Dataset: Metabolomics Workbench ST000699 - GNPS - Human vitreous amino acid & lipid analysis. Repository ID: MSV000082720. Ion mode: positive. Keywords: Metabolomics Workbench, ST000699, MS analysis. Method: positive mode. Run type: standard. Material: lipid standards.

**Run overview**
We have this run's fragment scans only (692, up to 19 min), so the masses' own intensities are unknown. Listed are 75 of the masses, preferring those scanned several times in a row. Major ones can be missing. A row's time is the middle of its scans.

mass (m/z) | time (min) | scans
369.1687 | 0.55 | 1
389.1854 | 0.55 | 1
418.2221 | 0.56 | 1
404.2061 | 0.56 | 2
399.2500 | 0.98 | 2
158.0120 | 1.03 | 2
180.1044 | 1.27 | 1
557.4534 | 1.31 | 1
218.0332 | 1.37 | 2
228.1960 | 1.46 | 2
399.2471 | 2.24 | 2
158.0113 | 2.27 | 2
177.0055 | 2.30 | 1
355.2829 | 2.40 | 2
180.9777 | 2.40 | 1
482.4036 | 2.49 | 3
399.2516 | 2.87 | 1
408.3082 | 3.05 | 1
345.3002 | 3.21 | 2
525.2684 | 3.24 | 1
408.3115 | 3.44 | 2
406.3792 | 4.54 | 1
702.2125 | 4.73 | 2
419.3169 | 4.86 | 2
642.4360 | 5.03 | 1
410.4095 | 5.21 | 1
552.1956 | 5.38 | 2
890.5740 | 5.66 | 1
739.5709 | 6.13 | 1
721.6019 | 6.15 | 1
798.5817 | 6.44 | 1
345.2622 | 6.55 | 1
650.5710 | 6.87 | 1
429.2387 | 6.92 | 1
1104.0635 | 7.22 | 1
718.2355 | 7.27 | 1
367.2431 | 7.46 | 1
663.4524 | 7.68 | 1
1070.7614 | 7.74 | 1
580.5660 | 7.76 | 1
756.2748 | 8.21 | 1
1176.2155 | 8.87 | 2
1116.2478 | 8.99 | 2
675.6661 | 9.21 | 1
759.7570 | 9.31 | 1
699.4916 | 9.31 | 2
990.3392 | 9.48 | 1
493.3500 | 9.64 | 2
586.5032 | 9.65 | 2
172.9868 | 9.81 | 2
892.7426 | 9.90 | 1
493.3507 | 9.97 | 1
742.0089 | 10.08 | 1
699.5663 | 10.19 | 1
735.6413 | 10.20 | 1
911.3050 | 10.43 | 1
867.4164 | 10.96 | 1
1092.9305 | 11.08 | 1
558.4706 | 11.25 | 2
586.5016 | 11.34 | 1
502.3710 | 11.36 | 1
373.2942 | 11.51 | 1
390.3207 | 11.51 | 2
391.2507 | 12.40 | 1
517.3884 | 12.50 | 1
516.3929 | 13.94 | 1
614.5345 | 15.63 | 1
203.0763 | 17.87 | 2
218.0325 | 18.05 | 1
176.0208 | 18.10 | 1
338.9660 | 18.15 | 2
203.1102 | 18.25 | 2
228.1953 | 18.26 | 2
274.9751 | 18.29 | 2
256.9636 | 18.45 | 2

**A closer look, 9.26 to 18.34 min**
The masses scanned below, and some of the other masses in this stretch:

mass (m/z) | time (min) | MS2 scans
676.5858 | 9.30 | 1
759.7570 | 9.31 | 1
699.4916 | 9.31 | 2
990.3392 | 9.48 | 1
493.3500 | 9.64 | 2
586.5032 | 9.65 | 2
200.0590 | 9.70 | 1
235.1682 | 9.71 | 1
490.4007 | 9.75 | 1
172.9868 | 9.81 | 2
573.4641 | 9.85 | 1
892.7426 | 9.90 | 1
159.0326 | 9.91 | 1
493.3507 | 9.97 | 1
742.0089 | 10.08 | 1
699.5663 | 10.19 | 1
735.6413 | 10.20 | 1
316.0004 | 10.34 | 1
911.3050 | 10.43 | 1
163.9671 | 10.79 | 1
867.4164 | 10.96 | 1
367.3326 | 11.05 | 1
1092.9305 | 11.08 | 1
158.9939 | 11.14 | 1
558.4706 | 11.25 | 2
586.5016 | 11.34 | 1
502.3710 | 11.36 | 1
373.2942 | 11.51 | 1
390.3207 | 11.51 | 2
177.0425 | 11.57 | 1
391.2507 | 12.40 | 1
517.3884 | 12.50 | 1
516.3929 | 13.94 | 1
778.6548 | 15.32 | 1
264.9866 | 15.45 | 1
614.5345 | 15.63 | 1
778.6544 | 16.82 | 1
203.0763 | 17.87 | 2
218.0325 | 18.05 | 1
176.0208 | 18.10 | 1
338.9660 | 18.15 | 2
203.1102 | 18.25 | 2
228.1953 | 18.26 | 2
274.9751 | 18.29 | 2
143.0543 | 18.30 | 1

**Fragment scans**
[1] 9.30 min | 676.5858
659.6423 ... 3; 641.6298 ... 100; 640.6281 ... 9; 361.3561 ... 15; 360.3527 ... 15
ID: Likely inorganic or metal-containing ion. Confidence 0.80.

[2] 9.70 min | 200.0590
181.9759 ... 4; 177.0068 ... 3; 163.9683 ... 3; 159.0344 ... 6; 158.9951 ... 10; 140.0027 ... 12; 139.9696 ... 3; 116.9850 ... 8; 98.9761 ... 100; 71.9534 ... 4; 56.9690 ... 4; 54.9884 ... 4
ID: Reads as calcium adduct ion (CaC7H14NO3+). Confidence 0.58.

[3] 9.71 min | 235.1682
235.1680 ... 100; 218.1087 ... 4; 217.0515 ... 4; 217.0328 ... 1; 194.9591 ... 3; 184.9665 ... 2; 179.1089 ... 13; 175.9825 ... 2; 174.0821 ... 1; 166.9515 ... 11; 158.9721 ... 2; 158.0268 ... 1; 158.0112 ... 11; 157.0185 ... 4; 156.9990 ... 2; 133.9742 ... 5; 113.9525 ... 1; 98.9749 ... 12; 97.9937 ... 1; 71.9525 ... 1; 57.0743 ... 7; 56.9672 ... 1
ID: Best ion formula, uncertain: C15H23O2+. The call may need more than this one scan.

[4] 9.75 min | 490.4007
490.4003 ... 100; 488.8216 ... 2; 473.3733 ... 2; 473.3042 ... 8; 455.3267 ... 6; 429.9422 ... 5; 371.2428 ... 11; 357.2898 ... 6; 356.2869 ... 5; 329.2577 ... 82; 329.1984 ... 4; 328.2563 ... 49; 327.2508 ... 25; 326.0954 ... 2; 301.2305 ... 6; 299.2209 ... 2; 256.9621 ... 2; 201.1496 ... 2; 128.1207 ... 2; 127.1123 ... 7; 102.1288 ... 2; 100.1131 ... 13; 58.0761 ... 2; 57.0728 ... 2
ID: Best ion formula, uncertain: C27H57NO4P+.

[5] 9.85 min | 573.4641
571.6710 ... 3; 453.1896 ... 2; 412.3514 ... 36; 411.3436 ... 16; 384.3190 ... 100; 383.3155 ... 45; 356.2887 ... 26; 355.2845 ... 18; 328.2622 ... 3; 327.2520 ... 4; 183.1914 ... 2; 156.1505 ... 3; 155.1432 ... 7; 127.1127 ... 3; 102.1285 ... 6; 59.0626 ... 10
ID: Fragments with one fitting formula: 155.1432 C10H19O+, 102.1285 C6H16N+.

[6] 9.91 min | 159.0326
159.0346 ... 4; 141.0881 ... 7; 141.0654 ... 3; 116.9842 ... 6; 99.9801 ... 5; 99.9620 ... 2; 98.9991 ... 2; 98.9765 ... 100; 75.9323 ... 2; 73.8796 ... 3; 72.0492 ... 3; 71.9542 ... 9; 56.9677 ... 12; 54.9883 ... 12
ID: Likely inorganic or metal-containing ion. Confidence 0.80.

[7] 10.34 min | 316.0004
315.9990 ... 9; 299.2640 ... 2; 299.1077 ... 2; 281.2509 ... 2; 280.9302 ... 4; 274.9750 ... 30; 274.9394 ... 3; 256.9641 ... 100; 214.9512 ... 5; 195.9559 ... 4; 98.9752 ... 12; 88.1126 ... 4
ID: Likely inorganic or metal-containing ion. Confidence 0.80.

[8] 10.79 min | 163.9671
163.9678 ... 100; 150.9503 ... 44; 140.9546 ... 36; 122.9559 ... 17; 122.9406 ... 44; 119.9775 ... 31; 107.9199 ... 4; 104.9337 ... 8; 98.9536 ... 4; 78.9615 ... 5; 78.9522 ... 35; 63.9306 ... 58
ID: Likely inorganic or metal-containing ion. Confidence 0.80.

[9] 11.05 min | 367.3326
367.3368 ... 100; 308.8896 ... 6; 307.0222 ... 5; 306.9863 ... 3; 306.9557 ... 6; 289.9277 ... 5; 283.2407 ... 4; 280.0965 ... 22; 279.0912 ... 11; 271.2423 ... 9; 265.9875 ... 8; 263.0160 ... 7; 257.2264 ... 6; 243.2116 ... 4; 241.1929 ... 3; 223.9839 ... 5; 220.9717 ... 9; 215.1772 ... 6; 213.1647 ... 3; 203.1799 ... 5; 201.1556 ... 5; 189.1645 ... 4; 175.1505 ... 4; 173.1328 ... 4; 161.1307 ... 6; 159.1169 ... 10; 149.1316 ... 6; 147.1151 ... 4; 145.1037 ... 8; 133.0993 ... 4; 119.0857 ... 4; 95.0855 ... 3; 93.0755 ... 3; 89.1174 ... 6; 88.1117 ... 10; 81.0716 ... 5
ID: Fragments with one fitting formula: 159.1169 C12H15+, 119.0857 C9H11+, 95.0855 C7H11+, 88.1117 C5H14N+.

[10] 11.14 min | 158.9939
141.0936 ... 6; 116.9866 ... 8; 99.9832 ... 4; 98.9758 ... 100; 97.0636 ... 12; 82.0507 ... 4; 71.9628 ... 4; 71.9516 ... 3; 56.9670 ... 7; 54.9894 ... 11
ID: Likely inorganic or metal-containing ion. Confidence 0.80.

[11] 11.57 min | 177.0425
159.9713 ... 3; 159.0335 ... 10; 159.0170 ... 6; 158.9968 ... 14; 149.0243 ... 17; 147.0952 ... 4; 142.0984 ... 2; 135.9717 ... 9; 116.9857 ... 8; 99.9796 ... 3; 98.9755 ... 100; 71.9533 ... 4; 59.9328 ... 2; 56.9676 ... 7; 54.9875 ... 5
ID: Likely metal adduct ion. Confidence 0.84.

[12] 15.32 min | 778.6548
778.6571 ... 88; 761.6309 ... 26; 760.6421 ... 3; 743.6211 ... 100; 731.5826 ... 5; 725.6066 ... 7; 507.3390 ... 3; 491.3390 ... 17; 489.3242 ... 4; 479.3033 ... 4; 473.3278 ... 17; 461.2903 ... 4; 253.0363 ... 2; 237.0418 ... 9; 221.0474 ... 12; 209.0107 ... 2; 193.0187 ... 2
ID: Best ion formula, uncertain: C47H88NO7+. The call may need more than this one scan. Confidence 0.51.
Peak formulas, by exact mass:
725.6066 C47H81O5+ loss of 2 H2O + NH3
743.6211 C47H83O6+ loss of H2O + NH3
761.6309 C47H85O7+ loss of NH3
778.6571 C47H88NO7+ precursor

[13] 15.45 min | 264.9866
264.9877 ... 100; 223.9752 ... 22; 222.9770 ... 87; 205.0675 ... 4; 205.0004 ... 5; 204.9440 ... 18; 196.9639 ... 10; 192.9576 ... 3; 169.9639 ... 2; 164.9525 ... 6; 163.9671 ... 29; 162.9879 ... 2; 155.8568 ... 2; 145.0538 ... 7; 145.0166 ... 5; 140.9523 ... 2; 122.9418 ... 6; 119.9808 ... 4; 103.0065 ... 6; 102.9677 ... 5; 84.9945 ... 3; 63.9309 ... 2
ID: Likely inorganic or metal-containing ion. Confidence 0.80.

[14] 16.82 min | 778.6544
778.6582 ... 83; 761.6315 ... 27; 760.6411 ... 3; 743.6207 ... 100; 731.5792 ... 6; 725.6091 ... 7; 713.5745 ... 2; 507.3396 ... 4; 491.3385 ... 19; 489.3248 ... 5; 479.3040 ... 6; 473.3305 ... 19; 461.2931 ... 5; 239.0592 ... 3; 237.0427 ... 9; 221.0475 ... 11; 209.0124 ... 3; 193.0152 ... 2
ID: Precursor loses NH3 to 761.6315, H2O + NH3 to 743.6207.

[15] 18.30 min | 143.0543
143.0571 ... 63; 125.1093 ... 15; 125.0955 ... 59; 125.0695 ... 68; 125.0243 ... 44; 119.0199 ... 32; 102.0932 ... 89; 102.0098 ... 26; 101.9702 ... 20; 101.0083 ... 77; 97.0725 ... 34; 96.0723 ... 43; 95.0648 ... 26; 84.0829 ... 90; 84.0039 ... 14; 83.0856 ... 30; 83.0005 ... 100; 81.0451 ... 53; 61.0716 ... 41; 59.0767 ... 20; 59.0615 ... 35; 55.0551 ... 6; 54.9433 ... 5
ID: Precursor loses C3H6 to 101.0083. Fragments with one fitting formula: 83.0856 C6H11+, 55.0551 C4H7+.

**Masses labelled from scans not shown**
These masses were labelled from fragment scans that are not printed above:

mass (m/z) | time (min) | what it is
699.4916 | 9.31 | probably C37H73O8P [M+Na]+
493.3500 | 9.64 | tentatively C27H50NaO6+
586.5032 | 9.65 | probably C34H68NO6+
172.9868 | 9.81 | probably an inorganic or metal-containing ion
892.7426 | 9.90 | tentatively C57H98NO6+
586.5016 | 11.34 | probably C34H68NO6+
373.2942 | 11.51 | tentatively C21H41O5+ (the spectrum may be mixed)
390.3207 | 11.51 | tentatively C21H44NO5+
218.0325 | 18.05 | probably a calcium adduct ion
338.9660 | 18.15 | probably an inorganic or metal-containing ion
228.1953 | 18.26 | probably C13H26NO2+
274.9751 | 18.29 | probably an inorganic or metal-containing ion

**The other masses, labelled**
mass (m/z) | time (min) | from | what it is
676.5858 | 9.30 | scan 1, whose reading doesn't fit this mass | unlabelled
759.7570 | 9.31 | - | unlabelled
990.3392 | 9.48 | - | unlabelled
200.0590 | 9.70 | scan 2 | probably a calcium adduct ion
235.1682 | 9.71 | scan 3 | tentatively C15H23O2+
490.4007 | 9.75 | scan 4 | tentatively C27H57NO4P+
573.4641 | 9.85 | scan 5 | unlabelled
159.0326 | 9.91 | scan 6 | probably an inorganic or metal-containing ion
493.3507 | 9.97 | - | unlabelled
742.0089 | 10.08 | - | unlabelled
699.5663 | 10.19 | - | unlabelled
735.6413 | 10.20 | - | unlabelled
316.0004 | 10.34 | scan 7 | probably an inorganic or metal-containing ion
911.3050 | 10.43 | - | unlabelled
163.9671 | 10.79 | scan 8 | probably an inorganic or metal-containing ion
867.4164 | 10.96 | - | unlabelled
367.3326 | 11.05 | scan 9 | unlabelled
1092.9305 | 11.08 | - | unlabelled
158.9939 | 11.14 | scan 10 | probably an inorganic or metal-containing ion
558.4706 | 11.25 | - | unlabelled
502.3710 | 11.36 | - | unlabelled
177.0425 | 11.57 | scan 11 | probably a metal adduct ion
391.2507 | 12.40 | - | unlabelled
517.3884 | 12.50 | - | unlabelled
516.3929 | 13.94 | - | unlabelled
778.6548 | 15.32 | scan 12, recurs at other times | tentatively C47H88NO7+ (perhaps background, or a peak's tail)
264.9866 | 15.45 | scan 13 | probably an inorganic or metal-containing ion
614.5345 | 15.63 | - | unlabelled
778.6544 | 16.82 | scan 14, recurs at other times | unlabelled (perhaps background, or a peak's tail)
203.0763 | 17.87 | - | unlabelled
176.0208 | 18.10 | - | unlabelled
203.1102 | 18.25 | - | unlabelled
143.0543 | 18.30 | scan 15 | unlabelled